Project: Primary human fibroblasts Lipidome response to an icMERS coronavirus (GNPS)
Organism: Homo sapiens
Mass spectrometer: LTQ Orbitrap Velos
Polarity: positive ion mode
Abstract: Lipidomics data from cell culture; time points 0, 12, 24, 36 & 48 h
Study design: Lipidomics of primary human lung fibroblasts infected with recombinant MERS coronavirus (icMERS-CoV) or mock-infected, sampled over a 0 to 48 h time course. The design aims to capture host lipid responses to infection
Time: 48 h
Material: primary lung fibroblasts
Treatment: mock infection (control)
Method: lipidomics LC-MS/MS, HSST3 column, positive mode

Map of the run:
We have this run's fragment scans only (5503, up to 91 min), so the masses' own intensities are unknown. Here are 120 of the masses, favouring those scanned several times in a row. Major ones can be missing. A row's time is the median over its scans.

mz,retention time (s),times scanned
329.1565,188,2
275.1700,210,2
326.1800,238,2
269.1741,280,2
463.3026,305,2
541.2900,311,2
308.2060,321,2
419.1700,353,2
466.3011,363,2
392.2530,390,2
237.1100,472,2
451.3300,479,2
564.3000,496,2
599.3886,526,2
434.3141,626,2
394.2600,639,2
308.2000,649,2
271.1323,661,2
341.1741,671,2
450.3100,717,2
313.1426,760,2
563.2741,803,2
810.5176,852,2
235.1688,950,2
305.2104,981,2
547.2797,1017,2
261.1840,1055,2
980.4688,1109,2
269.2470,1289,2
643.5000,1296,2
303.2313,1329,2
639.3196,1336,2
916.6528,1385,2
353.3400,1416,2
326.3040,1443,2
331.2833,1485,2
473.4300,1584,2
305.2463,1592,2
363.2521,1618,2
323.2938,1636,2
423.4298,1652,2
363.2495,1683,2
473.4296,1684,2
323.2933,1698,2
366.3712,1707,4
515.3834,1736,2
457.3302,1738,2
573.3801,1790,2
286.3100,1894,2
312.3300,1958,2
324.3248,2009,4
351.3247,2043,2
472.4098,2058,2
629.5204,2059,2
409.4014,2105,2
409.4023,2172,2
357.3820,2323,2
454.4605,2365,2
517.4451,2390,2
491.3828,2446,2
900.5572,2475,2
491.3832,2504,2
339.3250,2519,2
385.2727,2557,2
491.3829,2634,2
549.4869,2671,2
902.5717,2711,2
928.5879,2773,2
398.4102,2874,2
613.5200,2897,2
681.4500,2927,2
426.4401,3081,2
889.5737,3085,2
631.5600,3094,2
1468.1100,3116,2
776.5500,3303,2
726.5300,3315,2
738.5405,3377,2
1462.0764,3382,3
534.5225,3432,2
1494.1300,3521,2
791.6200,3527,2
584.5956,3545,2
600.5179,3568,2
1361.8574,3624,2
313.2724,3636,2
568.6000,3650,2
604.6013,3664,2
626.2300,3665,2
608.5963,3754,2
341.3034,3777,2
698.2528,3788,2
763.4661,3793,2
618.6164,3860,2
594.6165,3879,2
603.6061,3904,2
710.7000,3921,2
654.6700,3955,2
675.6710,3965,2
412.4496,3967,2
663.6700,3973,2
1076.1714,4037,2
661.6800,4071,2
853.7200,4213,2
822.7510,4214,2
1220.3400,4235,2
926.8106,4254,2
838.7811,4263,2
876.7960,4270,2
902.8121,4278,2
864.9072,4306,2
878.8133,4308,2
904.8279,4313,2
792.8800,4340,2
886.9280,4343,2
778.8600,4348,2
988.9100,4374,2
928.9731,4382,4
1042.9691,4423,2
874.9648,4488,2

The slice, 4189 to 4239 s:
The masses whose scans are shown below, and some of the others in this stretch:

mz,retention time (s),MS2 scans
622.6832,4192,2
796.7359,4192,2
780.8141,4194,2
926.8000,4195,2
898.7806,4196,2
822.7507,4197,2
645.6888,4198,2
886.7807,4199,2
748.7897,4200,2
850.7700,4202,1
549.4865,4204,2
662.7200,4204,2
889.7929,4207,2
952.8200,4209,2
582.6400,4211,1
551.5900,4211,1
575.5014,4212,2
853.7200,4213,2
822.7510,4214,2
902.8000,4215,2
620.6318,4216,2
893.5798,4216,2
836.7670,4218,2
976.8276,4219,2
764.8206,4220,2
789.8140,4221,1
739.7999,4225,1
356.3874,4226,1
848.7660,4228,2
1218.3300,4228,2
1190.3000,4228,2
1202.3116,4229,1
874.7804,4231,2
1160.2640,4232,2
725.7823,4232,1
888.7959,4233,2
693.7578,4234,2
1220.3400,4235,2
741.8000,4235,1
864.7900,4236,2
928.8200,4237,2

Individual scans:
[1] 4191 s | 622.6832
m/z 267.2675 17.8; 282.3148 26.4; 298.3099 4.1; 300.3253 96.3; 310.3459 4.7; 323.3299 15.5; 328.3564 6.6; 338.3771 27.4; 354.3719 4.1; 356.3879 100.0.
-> Formula candidates: C42H88NO+ 0.81. Under C42H88NO+: fragments: 356.3879 C23H50NO+, 354.3719 C23H48NO+, 338.3771 C23H48N+, 328.3564 C21H46NO+, 323.3299 C22H43O+, 310.3459 C21H44N+, 300.3253 C19H42NO+, 298.3099 C19H40NO+, 282.3148 C19H40N+, 267.2675 C18H35O+.

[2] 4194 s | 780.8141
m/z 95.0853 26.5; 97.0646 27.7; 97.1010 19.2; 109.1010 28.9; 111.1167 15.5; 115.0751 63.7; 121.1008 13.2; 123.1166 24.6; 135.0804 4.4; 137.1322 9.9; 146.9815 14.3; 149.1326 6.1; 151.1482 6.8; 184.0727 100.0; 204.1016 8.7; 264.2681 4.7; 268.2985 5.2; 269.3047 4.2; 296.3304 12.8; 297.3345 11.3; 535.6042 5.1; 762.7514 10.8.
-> Small ions: 151.1482 C11H19+, 149.1326 C11H17+, 137.1322 C10H17+, 123.1166 C9H15+, 121.1008 C9H13+, 111.1167 C8H15+, 109.1010 C8H13+, 97.1010 C7H13+, 97.0646 C6H9O+, 95.0853 C7H11+.

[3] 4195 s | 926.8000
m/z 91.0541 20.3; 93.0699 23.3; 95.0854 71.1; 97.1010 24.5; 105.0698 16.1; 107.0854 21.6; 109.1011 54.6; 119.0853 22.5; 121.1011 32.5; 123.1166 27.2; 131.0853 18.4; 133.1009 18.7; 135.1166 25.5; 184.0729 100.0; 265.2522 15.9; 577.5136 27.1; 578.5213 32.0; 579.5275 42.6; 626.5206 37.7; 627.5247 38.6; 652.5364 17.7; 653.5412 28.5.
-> Small ions: 135.1166 C10H15+, 133.1009 C10H13+, 131.0853 C10H11+, 123.1166 C9H15+, 121.1011 C9H13+, 119.0853 C9H11+, 109.1011 C8H13+, 107.0854 C8H11+, 105.0698 C8H9+, 97.1010 C7H13+, 95.0854 C7H11+, 93.0699 C7H9+, 91.0541 C7H7+. Commonly read as 91.0541 (benzyl or tropylium), though other structures fit.

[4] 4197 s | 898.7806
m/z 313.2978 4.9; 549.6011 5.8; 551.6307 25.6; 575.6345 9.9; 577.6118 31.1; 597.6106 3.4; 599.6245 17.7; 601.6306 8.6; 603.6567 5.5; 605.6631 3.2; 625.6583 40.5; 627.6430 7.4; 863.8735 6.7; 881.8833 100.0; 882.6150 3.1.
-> Ion formula probably C57H104NO6+. A better scan would help confirm this.

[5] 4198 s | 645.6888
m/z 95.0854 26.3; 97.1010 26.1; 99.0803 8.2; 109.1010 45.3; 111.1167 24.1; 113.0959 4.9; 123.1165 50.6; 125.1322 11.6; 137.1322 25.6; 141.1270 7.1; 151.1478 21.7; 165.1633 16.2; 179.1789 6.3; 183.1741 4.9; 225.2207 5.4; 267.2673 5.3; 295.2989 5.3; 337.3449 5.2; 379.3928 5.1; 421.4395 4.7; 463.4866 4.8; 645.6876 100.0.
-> Ion formula probably C45H89O+.
Peak assignments:
645.6876: C45H89O+ (precursor)
463.4866: C32H63O+ loss of C13H26
421.4395: C29H57O+
379.3928: C26H51O+
337.3449: C23H45O+
295.2989: C20H39O+
267.2673: C18H35O+
225.2207: C15H29O+
183.1741: C12H23O+
179.1789: C13H23+
165.1633: C12H21+
151.1478: C11H19+
141.1270: C9H17O+
137.1322: C10H17+
125.1322: C9H17+
123.1165: C9H15+
113.0959: C7H13O+
111.1167: C8H15+
109.1010: C8H13+
99.0803: C6H11O+
97.1010: C7H13+
95.0854: C7H11+

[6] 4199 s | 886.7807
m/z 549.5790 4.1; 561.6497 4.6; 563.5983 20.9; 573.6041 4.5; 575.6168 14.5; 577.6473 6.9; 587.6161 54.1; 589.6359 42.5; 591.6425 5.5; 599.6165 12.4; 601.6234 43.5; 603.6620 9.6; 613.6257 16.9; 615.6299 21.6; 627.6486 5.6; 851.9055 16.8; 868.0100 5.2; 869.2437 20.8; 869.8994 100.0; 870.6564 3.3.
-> Ion formula probably C56H104NO6+. A better scan would help confirm this.

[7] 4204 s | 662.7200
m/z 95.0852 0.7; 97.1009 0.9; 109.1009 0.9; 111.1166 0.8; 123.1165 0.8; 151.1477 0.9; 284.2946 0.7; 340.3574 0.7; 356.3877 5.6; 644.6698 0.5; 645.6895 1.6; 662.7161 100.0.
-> Small ions: 151.1477 C11H19+, 123.1165 C9H15+, 111.1166 C8H15+, 109.1009 C8H13+, 97.1009 C7H13+, 95.0852 C7H11+.

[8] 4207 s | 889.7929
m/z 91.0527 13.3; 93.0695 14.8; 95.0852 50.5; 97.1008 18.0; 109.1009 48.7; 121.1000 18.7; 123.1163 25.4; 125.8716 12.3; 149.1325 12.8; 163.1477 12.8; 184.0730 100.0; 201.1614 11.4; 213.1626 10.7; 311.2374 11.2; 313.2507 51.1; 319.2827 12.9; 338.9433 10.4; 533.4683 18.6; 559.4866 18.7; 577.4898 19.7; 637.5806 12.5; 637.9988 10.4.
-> Small ions: 163.1477 C12H19+, 149.1325 C11H17+, 123.1163 C9H15+, 121.1000 C9H13+, 109.1009 C8H13+, 97.1008 C7H13+, 95.0852 C7H11+, 93.0695 C7H9+.

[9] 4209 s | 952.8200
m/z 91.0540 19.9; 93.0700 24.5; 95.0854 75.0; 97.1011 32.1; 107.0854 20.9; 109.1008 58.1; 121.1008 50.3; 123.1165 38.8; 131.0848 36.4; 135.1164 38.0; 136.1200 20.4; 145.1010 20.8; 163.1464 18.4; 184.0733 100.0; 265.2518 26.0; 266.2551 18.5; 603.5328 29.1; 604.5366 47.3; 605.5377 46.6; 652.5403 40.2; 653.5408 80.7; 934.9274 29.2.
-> Small ions: 145.1010 C11H13+, 135.1164 C10H15+, 131.0848 C10H11+, 123.1165 C9H15+, 121.1008 C9H13+, 109.1008 C8H13+, 107.0854 C8H11+, 97.1011 C7H13+, 95.0854 C7H11+, 93.0700 C7H9+, 91.0540 C7H7+. Commonly read as 91.0540 (benzyl or tropylium), though other structures fit.

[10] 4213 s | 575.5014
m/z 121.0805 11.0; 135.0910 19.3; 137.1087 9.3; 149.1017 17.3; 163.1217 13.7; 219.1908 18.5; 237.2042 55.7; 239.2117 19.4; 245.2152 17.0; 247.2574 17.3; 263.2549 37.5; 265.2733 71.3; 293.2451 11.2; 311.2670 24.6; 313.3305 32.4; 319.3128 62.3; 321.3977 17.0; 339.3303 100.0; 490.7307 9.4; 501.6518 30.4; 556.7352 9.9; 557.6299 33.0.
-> Composition C37H67O4+; not identified further. A better scan would help confirm this. Much of the strong signal is not assigned to this ion.

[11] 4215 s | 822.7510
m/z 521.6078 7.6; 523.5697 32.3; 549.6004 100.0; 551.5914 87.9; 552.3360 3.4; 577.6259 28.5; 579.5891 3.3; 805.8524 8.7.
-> Ion formula probably C51H100NO6+. A better scan would help confirm this.

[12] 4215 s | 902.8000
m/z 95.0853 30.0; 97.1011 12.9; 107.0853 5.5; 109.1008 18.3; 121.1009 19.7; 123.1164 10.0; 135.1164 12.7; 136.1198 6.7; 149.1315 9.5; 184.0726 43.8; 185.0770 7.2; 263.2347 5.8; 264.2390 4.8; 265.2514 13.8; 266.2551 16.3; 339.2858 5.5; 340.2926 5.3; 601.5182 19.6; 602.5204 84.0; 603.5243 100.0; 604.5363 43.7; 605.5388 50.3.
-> Small ions: 149.1315 C11H17+, 135.1164 C10H15+, 123.1164 C9H15+, 121.1009 C9H13+, 109.1008 C8H13+, 107.0853 C8H11+, 97.1011 C7H13+, 95.0853 C7H11+.

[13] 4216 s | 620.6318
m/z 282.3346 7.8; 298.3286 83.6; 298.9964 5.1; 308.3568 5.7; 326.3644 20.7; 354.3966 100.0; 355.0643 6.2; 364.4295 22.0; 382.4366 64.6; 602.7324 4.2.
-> Composition C41H82NO2+; not identified further. A better scan would help confirm this. Much of the strong signal is not assigned to this ion.

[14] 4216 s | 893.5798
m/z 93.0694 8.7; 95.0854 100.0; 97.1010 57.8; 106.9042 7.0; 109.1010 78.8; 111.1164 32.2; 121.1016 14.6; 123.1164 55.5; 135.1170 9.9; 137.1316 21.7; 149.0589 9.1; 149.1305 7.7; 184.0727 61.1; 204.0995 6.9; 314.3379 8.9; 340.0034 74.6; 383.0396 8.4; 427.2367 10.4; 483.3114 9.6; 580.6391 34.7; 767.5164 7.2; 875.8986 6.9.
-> Small ions: 137.1316 C10H17+, 135.1170 C10H15+, 123.1164 C9H15+, 121.1016 C9H13+, 111.1164 C8H15+, 109.1010 C8H13+, 97.1010 C7H13+, 95.0854 C7H11+, 93.0694 C7H9+.

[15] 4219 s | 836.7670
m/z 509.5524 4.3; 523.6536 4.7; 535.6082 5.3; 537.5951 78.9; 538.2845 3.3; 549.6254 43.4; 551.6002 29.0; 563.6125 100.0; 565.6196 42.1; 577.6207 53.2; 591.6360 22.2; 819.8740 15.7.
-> Composition C52H102NO6+; not identified further. A better scan would help confirm this.
Peak assignments:
563.6125: C39H79O+
537.5951: C37H77O+

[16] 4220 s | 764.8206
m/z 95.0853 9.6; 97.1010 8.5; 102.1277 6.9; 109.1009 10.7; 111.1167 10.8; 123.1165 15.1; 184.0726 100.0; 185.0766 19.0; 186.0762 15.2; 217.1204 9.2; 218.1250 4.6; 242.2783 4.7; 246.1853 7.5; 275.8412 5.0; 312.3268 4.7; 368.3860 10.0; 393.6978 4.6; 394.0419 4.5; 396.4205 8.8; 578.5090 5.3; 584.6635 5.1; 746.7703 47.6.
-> Small ions: 123.1165 C9H15+, 111.1167 C8H15+, 109.1009 C8H13+, 102.1277 C6H16N+, 97.1010 C7H13+, 95.0853 C7H11+.

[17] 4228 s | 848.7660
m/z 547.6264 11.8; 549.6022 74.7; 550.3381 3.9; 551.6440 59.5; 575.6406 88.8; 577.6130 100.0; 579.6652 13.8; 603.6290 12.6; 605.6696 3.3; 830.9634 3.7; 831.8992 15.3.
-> Ion formula probably C53H102NO6+.

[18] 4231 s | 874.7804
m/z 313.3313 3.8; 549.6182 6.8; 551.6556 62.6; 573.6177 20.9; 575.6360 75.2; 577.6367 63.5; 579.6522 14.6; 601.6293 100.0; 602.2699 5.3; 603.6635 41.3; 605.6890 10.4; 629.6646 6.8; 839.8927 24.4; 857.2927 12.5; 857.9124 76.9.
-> Ion formula probably C55H104NO6+.

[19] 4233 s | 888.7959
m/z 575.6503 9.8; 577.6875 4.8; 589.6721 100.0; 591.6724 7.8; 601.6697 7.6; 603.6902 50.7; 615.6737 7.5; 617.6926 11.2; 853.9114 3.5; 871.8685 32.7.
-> Ion formula probably C56H106NO6+.

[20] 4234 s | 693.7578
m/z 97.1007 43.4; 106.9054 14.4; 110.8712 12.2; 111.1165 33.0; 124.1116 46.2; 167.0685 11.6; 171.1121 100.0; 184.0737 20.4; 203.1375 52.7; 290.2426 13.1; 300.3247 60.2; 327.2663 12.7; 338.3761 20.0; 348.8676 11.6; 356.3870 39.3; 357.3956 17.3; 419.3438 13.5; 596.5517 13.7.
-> Small ions: 124.1116 C8H14N+, 111.1165 C8H15+, 97.1007 C7H13+.

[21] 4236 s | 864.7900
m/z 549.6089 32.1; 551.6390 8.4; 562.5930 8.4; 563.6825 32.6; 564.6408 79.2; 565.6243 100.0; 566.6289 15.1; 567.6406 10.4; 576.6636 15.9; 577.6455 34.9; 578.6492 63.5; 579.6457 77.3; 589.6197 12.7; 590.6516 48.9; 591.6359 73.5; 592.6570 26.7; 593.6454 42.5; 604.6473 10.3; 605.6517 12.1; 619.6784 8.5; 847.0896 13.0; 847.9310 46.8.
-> Ion formula probably C54H104NO6+. What was isolated is the M+2 isotope of that ion.

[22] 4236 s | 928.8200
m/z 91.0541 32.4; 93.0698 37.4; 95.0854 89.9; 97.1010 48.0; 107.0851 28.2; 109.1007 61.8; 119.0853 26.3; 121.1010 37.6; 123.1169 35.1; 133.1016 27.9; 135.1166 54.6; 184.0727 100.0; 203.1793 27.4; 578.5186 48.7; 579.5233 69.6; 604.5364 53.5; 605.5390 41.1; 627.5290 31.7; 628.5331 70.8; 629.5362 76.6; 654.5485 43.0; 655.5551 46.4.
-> Small ions: 135.1166 C10H15+, 133.1016 C10H13+, 123.1169 C9H15+, 121.1010 C9H13+, 119.0853 C9H11+, 109.1007 C8H13+, 107.0851 C8H11+, 97.1010 C7H13+, 95.0854 C7H11+, 93.0698 C7H9+, 91.0541 C7H7+. Commonly read as 91.0541 (benzyl or tropylium), though other structures fit.

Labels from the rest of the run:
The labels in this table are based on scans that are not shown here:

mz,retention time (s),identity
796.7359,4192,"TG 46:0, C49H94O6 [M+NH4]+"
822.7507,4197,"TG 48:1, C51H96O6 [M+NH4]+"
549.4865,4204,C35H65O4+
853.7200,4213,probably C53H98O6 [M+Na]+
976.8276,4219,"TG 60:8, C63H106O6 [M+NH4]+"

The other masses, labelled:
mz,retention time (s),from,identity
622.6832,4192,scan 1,no label
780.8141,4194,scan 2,no label
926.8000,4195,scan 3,no label
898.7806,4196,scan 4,tentatively C57H104NO6+
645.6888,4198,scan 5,tentatively C45H89O+
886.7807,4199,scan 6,tentatively C56H104NO6+
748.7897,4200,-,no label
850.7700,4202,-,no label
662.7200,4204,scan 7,no label
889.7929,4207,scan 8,no label
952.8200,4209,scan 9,no label
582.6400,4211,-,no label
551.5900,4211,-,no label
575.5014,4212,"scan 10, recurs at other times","probably C37H67O4+ (the spectrum may be mixed) (perhaps background, or a peak's tail)"
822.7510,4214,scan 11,tentatively C51H100NO6+
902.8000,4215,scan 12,no label
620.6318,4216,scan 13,probably C41H82NO2+ (the spectrum may be mixed)
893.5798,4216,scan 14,no label
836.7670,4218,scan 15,probably C52H102NO6+
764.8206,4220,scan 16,no label
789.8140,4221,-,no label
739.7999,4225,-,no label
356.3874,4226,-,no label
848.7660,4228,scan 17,tentatively C53H102NO6+
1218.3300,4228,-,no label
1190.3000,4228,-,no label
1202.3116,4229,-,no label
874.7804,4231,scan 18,tentatively C55H104NO6+
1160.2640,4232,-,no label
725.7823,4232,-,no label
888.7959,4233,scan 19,tentatively C56H106NO6+
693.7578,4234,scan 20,no label
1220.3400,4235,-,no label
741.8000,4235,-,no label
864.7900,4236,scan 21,perhaps an isotope peak of C54H104NO6+
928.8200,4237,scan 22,no label